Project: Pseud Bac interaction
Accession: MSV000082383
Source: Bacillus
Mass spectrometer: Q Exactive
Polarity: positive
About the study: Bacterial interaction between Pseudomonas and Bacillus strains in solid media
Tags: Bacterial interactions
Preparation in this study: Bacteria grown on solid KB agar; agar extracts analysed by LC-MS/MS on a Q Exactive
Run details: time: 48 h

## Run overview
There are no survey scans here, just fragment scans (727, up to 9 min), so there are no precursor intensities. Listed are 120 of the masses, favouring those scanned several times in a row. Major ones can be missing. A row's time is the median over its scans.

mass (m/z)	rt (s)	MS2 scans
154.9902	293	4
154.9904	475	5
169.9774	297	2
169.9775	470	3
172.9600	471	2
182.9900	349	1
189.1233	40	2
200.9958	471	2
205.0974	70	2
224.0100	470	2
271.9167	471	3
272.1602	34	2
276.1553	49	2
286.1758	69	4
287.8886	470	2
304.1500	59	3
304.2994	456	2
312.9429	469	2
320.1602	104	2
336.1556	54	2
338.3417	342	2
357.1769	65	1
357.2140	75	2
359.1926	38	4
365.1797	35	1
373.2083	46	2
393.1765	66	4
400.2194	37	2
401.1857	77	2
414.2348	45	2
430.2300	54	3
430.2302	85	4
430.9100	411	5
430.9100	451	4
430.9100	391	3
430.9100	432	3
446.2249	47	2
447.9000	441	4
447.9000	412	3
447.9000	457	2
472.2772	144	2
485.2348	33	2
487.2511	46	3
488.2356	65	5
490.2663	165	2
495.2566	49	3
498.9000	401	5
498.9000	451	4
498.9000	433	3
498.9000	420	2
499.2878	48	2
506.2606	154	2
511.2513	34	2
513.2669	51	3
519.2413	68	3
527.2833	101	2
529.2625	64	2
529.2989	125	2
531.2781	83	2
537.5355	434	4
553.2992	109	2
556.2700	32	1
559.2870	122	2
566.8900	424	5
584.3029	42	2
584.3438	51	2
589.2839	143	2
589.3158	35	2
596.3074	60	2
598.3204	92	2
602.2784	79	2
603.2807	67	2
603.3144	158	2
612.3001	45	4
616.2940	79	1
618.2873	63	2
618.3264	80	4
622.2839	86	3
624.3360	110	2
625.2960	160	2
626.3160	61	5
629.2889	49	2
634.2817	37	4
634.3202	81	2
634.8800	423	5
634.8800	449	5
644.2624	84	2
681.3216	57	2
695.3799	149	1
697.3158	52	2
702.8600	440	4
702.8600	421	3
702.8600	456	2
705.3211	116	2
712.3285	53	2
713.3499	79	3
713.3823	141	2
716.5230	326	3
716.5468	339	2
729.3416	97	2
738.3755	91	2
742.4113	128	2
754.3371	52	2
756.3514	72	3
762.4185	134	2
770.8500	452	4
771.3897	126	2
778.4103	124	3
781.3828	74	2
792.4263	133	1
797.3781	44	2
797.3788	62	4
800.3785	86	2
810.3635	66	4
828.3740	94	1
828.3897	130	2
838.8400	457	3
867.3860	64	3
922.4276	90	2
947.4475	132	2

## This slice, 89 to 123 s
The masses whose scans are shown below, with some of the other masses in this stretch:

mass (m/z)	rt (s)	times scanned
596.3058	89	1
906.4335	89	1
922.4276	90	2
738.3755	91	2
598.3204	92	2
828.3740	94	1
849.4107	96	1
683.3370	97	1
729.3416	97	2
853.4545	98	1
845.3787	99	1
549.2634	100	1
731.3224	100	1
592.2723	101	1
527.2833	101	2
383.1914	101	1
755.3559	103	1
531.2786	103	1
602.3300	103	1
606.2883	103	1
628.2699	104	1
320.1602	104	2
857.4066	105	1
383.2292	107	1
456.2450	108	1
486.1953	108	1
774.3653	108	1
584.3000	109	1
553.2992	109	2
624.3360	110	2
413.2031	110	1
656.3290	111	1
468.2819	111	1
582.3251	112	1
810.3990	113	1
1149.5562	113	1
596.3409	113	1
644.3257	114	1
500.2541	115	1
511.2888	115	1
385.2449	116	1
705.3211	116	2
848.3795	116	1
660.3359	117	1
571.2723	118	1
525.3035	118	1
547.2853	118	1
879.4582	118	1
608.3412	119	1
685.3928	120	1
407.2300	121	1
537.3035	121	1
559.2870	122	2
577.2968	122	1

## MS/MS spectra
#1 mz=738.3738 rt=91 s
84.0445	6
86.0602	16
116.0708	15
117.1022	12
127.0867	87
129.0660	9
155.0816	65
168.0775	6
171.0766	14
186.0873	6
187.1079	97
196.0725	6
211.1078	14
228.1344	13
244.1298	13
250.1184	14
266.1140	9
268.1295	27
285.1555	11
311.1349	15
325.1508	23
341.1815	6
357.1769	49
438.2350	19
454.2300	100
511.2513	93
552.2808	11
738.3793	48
Small ions: 171.0766 C7H11N2O3+, 129.0660 C5H9N2O2+, 117.1022 C5H13N2O+, 116.0708 C5H10NO2+, 86.0602 C4H8NO+, 84.0445 C4H6NO+.

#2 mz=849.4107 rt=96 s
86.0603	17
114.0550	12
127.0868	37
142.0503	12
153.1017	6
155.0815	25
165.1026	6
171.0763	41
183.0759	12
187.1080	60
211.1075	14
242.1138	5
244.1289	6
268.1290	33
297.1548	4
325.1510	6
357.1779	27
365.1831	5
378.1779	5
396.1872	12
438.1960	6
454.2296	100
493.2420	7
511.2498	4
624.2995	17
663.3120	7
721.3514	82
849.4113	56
Small ions: 171.0763 C7H11N2O3+, 165.1026 C9H13N2O+, 142.0503 C6H8NO3+, 114.0550 C5H8NO2+, 86.0603 C4H8NO+.

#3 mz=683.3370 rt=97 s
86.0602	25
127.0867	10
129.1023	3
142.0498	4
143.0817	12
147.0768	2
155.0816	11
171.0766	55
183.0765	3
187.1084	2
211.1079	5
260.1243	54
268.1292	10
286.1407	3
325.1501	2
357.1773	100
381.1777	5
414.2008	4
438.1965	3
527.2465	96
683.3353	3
Ion formula probably C29H47N8O11+. Confidence 0.68.
Assigned peaks:
m/z 86.0602 C4H8NO+
m/z 143.0817 C6H11N2O2+
m/z 171.0766 C7H11N2O3+
m/z 211.1079 C10H15N2O3+
m/z 260.1243 C10H18N3O5+
m/z 268.1292 C12H18N3O4+
m/z 381.1777 C17H25N4O6+
m/z 527.2465 C22H35N6O9+
m/z 683.3353 C29H47N8O11+ (precursor)

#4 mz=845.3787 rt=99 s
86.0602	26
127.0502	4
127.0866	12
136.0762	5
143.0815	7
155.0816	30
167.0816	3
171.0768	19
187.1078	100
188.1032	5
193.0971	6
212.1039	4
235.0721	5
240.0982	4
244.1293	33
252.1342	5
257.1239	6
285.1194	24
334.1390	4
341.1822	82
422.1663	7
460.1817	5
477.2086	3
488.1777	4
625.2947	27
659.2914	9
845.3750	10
Ion C37H53N10O13+, likely [M+H]+ of C37H52N10O13; structure open. Confidence 0.80.
Assigned peaks:
m/z 86.0602 C4H8NO+
m/z 136.0762 C8H10NO+
m/z 143.0815 C6H11N2O2+
m/z 171.0768 C7H11N2O3+
m/z 187.1078 C8H15N2O3+
m/z 188.1032 C7H14N3O3+
m/z 193.0971 C10H13N2O2+
m/z 212.1039 C9H14N3O3+
m/z 240.0982 C10H14N3O4+
m/z 244.1293 C10H18N3O4+
m/z 252.1342 C12H18N3O3+
m/z 285.1194 C11H17N4O5+
m/z 341.1822 C15H25N4O5+
m/z 625.2947 C26H41N8O10+
m/z 845.3750 C37H53N10O13+ (precursor)
Chance of each structure for C37H52N10O13 [M+H]+:
CC(NC(=O)C1CCCN1C(=O)CNC(=O)C1CCCN1C(=O)C(CC(N)=O)NC(=O)CNC(=O)C1CC(O)CN1C(=O)C(Cc1ccc(O)cc1)NC(=O)CN)C(=O)O (in silico) (0.10)
not listed (0.90)

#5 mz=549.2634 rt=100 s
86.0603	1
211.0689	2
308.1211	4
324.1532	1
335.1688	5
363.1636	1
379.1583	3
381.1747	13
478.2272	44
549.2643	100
Ion C23H38N6NaO8+, likely [M+Na]+ of C23H38N6O8; structure open. Another ion of the same compound would help confirm this. Confidence 0.87.
Assigned peaks:
m/z 381.1747 C15H26N4NaO6+
m/z 478.2272 C20H33N5NaO7+ (loss of C3H5NO)
m/z 549.2643 C23H38N6NaO8+ (precursor)

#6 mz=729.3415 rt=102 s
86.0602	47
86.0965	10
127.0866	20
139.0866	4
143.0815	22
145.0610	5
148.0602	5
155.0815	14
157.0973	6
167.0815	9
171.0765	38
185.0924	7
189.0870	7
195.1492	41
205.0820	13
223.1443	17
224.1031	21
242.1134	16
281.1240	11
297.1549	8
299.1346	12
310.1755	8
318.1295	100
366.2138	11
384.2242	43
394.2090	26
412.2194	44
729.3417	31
Ion formula probably C30H49N8O13+. Confidence 0.59.
Assigned peaks:
m/z 86.0602 C4H8NO+
m/z 86.0965 C5H12N+
m/z 139.0866 C7H11N2O+
m/z 143.0815 C6H11N2O2+
m/z 145.0610 C5H9N2O3+
m/z 148.0602 C5H10NO4+
m/z 157.0973 C7H13N2O2+
m/z 167.0815 C8H11N2O2+
m/z 171.0765 C7H11N2O3+
m/z 185.0924 C8H13N2O3+
m/z 189.0870 C7H13N2O4+
m/z 195.1492 C11H19N2O+
m/z 205.0820 C7H13N2O5+
m/z 223.1443 C12H19N2O2+
m/z 224.1031 C10H14N3O3+
m/z 242.1134 C10H16N3O4+
m/z 310.1755 C15H24N3O4+
m/z 318.1295 C12H20N3O7+
m/z 366.2138 C17H28N5O4+
m/z 394.2090 C18H28N5O5+
m/z 412.2194 C18H30N5O6+
m/z 729.3417 C30H49N8O13+ (precursor)

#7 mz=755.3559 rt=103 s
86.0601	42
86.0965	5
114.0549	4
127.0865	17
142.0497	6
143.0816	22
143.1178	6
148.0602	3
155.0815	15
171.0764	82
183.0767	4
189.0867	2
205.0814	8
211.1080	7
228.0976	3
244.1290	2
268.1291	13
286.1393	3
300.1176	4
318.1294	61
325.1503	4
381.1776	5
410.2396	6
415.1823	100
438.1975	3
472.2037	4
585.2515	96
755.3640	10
Ranked ion formulas (unconfirmed): C31H55N4O17+ 0.47. Small ions: 171.0764 C7H11N2O3+, 143.1178 C7H15N2O+, 143.0816 C6H11N2O2+, 142.0497 C6H8NO3+, 86.0601 C4H8NO+.

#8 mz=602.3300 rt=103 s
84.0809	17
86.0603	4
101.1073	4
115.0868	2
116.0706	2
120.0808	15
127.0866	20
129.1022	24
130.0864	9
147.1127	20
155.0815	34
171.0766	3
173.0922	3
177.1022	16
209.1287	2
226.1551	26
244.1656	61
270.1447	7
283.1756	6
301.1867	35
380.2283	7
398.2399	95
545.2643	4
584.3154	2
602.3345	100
Ranked ion formulas (unconfirmed): C27H49N5O8P+ 0.08. Small ions: 147.1127 C6H15N2O2+, 130.0864 C6H12NO2+, 129.1022 C6H13N2O+, 120.0808 C8H10N+, 84.0809 C5H10N+.

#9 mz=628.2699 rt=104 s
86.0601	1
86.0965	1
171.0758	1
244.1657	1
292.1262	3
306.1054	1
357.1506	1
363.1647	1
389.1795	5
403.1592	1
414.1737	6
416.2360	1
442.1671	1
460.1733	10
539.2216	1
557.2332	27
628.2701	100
Ion formula probably C27H39N7NaO9+. Confidence 0.61.
Assigned peaks:
m/z 86.0601 C4H8NO+
m/z 403.1592 C17H24N4NaO6+
m/z 557.2332 C24H34N6NaO8+ (loss of C3H5NO)
m/z 628.2701 C27H39N7NaO9+ (precursor)
Chance of each structure for C27H39N7O9 [M+Na]+:
CC(NC(=O)C1CCCN1C(=O)CNC(=O)C1CCCN1C(=O)C1CCCN1C(=O)CNC(=O)C1CCC(=O)N1)C(=O)O (in silico) (0.16)
not listed (0.84)

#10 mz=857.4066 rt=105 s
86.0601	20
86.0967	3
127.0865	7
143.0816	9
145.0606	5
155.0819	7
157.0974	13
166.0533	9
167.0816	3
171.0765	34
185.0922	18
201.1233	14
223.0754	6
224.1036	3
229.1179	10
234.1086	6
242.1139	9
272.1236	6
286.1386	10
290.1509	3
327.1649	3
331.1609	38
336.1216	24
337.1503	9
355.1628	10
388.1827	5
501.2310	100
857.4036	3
Small ions: 171.0765 C7H11N2O3+, 157.0974 C7H13N2O2+, 145.0606 C5H9N2O3+, 143.0816 C6H11N2O2+, 86.0601 C4H8NO+.

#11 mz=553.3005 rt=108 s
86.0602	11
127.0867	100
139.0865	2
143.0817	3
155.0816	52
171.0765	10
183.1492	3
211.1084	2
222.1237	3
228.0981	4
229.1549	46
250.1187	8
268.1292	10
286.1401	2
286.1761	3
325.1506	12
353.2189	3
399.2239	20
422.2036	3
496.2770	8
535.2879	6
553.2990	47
Ion C25H41N6O8+, likely [M+H]+ of C25H40N6O8; structure open. Confidence 0.90. Class: Polypeptides. A better scan would help confirm this.
Assigned peaks:
m/z 86.0602 C4H8NO+
m/z 171.0765 C7H11N2O3+
m/z 229.1549 C11H21N2O3+
m/z 250.1187 C12H16N3O3+
m/z 268.1292 C12H18N3O4+
m/z 325.1506 C14H21N4O5+
m/z 399.2239 C18H31N4O6+
m/z 496.2770 C23H38N5O7+ (loss of C2H3NO)
m/z 535.2879 C25H39N6O7+ (loss of H2O)
m/z 553.2990 C25H41N6O8+ (precursor)
Chance of each structure for C25H40N6O8 [M+H]+:
CCC(C)C(NC(=O)C1CCCN1C(=O)CNC(=O)C1CC(O)CN1C(=O)C1CCCN1C(=O)CN)C(=O)O (in silico) (0.07)
CC(C)CC(NC(=O)C1CCCN1C(=O)CNC(=O)C1CC(O)CN1C(=O)C1CCCN1C(=O)CN)C(=O)O (in silico) (0.03)
not listed (0.90)

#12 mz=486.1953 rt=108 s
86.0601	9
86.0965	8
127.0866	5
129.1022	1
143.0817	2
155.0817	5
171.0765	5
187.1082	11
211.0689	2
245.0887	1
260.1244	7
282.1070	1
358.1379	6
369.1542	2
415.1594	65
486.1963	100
Ion C21H29N5NaO7+, likely [M+Na]+ of C21H29N5O7; structure open. Confidence 0.88. Class: Carboxylic acids and derivatives. Another ion of the same compound would help confirm this.
Assigned peaks:
m/z 86.0601 C4H8NO+
m/z 86.0965 C5H12N+
m/z 171.0765 C7H11N2O3+
m/z 187.1082 C8H15N2O3+
m/z 260.1244 C10H18N3O5+
m/z 358.1379 C16H21N3NaO5+
m/z 415.1594 C18H24N4NaO6+ (loss of C3H5NO)
m/z 486.1963 C21H29N5NaO7+ (precursor)

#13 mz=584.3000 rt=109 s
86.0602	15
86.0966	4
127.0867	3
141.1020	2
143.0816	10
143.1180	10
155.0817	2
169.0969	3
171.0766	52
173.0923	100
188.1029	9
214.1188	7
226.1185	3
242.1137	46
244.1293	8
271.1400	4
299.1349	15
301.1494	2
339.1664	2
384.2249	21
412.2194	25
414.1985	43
Small ions: 173.0923 C7H13N2O3+, 171.0766 C7H11N2O3+, 143.1180 C7H15N2O+, 143.0816 C6H11N2O2+, 86.0602 C4H8NO+.

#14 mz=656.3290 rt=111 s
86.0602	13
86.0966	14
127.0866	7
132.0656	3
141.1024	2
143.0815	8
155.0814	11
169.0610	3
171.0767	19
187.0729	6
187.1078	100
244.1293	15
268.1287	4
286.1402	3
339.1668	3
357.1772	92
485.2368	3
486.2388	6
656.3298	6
Ranked ion formulas (unconfirmed): C33H46N5O9+ 0.14. Small ions: 171.0767 C7H11N2O3+, 143.0815 C6H11N2O2+, 86.0966 C5H12N+, 86.0602 C4H8NO+.

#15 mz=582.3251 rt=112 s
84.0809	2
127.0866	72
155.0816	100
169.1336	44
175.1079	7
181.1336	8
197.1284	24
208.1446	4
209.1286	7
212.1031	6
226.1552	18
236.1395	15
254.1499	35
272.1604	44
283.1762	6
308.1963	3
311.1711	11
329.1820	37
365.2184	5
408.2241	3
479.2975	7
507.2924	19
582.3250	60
Ion C26H44N7O8+, likely [M+H]+ of C26H43N7O8; structure open. A better scan would help confirm this. Confidence 0.88.
Assigned peaks:
m/z 169.1336 C9H17N2O+
m/z 175.1079 C7H15N2O3+
m/z 181.1336 C10H17N2O+
m/z 197.1284 C10H17N2O2+
m/z 209.1286 C11H17N2O2+
m/z 212.1031 C9H14N3O3+
m/z 226.1552 C11H20N3O2+
m/z 236.1395 C12H18N3O2+
m/z 254.1499 C12H20N3O3+
m/z 272.1604 C12H22N3O4+
m/z 329.1820 C14H25N4O5+
m/z 365.2184 C18H29N4O4+
m/z 479.2975 C23H39N6O5+
m/z 507.2924 C24H39N6O6+ (loss of C2H5NO2)
m/z 582.3250 C26H44N7O8+ (precursor)
Chance of each structure for C26H43N7O8 [M+H]+:
CC(C)C(NC(=O)C1CCCN1C(=O)CN)C(=O)NCC(=O)N1CCCC1C(=O)NC(C(=O)NCC(=O)O)C(C)C (in silico) (0.15)
not listed (0.85)

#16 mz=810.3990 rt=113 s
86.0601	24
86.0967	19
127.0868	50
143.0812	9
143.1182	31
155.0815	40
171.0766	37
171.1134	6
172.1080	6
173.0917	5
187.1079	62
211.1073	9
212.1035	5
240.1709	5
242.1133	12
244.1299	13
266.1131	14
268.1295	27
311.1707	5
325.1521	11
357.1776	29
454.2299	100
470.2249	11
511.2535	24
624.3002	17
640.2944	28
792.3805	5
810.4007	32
Ion formula probably C35H56N9O13+. Confidence 0.56.
Assigned peaks:
m/z 86.0601 C4H8NO+
m/z 86.0967 C5H12N+
m/z 143.0812 C6H11N2O2+
m/z 143.1182 C7H15N2O+
m/z 171.0766 C7H11N2O3+
m/z 171.1134 C8H15N2O2+
m/z 172.1080 C7H14N3O2+
m/z 173.0917 C7H13N2O3+
m/z 187.1079 C8H15N2O3+
m/z 211.1073 C10H15N2O3+
m/z 212.1035 C9H14N3O3+
m/z 240.1709 C12H22N3O2+
m/z 242.1133 C10H16N3O4+
m/z 266.1131 C12H16N3O4+
m/z 268.1295 C12H18N3O4+
m/z 325.1521 C15H17N8O+
m/z 511.2535 C26H39O10+
m/z 640.2944 C27H42N7O11+
m/z 810.4007 C35H56N9O13+ (precursor)

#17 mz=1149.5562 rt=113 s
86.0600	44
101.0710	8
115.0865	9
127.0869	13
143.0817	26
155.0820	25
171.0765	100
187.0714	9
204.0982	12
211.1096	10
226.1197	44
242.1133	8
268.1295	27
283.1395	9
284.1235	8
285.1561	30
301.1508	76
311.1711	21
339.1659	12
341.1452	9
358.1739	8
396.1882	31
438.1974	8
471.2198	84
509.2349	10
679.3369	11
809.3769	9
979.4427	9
Small ions: 171.0765 C7H11N2O3+, 143.0817 C6H11N2O2+, 115.0865 C5H11N2O+, 101.0710 C4H9N2O+, 86.0600 C4H8NO+.

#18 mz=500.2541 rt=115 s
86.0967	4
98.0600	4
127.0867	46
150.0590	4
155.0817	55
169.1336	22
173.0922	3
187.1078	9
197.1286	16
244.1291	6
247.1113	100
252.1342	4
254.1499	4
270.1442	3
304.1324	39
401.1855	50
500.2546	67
Ranked ion formulas (unconfirmed): C30H34N3O4+ 0.57. Top candidate: [M+H]+ of C30H33N3O4. Under C30H34N3O4+: peaks explained: 401.1855 C25H25N2O3+, 304.1324 C20H18NO2+, 247.1113 C18H15O+, 244.1291 C10H18N3O4+, 197.1286 C10H17N2O2+, 187.1078 C8H15N2O3+, 169.1336 C9H17N2O+.

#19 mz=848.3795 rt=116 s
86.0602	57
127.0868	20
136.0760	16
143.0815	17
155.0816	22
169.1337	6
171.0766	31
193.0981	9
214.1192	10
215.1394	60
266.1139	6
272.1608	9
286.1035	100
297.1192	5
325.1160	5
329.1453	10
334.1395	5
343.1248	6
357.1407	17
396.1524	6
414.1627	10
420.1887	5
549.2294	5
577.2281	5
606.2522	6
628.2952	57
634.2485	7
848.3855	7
Small ions: 171.0766 C7H11N2O3+, 169.1337 C9H17N2O+, 143.0815 C6H11N2O2+, 136.0760 C8H10NO+, 86.0602 C4H8NO+.

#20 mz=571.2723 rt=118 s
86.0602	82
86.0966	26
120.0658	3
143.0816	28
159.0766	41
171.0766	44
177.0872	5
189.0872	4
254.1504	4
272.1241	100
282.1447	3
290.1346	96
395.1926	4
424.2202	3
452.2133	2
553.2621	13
Ion C24H39N6O10+, likely [M+H]+ of C24H38N6O10; structure open. Confidence 0.82.
Assigned peaks:
m/z 86.0602 C4H8NO+
m/z 86.0966 C5H12N+
m/z 143.0816 C6H11N2O2+
m/z 159.0766 C6H11N2O3+
m/z 171.0766 C7H11N2O3+
m/z 177.0872 C6H13N2O4+
m/z 189.0872 C7H13N2O4+
m/z 272.1241 C11H18N3O5+
m/z 290.1346 C11H20N3O6+
m/z 553.2621 C24H37N6O9+ (loss of H2O)
Chance of each structure for C24H38N6O10 [M+H]+:
CC(C)CC(NC(=O)CNC(=O)C1CCC(=O)N1)C(=O)N1CC(O)CC1C(=O)NCC(=O)NC(C(=O)O)C(C)O (in silico) (0.15)
not listed (0.85)

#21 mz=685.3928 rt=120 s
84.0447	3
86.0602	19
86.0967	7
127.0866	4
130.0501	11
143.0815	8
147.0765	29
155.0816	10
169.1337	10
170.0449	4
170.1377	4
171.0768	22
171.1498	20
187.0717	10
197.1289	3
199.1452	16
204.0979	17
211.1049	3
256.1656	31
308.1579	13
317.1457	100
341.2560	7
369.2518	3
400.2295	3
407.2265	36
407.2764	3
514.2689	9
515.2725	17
Small ions: 171.1498 C9H19N2O+, 171.0768 C7H11N2O3+, 169.1337 C9H17N2O+, 147.0765 C5H11N2O3+, 143.0815 C6H11N2O2+, 130.0501 C5H8NO3+, 86.0967 C5H12N+, 86.0602 C4H8NO+.

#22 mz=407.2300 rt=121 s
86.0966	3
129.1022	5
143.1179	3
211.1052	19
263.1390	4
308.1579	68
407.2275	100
Small ions: 129.1022 C6H13N2O+, 86.0966 C5H12N+.

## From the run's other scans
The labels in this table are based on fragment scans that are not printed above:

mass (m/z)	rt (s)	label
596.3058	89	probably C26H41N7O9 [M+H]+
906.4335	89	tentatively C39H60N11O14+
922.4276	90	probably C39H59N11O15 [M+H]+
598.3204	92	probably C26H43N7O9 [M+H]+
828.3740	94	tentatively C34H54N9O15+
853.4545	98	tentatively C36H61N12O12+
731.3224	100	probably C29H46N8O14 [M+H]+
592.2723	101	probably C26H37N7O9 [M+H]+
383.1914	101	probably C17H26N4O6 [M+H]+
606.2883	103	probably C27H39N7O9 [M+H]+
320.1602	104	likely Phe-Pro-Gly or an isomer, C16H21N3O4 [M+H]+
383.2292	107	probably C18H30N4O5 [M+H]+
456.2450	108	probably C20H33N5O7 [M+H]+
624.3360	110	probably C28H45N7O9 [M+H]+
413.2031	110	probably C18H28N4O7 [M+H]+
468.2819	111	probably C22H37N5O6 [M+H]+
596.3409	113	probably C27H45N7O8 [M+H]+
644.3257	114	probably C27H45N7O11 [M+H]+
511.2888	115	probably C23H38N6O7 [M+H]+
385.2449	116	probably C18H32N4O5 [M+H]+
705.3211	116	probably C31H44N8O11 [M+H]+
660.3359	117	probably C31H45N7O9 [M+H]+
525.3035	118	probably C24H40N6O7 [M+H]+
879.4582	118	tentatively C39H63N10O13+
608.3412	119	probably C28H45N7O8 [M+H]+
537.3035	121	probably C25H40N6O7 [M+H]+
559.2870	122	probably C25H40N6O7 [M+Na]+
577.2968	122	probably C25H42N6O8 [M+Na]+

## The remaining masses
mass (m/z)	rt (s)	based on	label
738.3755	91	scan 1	unknown
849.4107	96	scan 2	unknown
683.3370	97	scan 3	tentatively C29H47N8O11+
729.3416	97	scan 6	tentatively C30H49N8O13+
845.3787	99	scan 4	probably C37H52N10O13 [M+H]+
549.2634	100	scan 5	probably C23H38N6O8 [M+Na]+
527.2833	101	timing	probably [M+H]+ of the molecule that gives 549.2634 (C23H38N6O8)
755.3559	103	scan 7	unknown
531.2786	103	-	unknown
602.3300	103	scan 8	unknown
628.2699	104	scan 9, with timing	probably [M+Na]+ of the molecule that gives 606.2883 (C27H39N7O9)
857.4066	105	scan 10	unknown
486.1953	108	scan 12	probably C21H29N5O7 [M+Na]+
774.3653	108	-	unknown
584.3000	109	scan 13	unknown
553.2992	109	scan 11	probably C25H40N6O8 [M+H]+
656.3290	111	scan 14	unknown
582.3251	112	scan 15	probably C26H43N7O8 [M+H]+
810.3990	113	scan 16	tentatively C35H56N9O13+
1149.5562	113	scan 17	unknown
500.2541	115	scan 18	unknown
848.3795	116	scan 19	unknown
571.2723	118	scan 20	probably C24H38N6O10 [M+H]+
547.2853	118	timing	probably [M+Na]+ of the molecule that gives 525.3035 (C24H40N6O7)
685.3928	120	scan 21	unknown
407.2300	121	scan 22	unknown

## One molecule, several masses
- At 100 s, 2 masses probably come from one molecule, C23H38N6O8: 549.2634 [M+Na]+ and 527.2833 [M+H]+.
- At 103 s, 2 masses probably come from one molecule, C27H39N7O9: 606.2883 [M+H]+ and 628.2699 [M+Na]+.
- At 118 s, 2 masses probably come from one molecule, C24H40N6O7: 525.3035 [M+H]+ and 547.2853 [M+Na]+.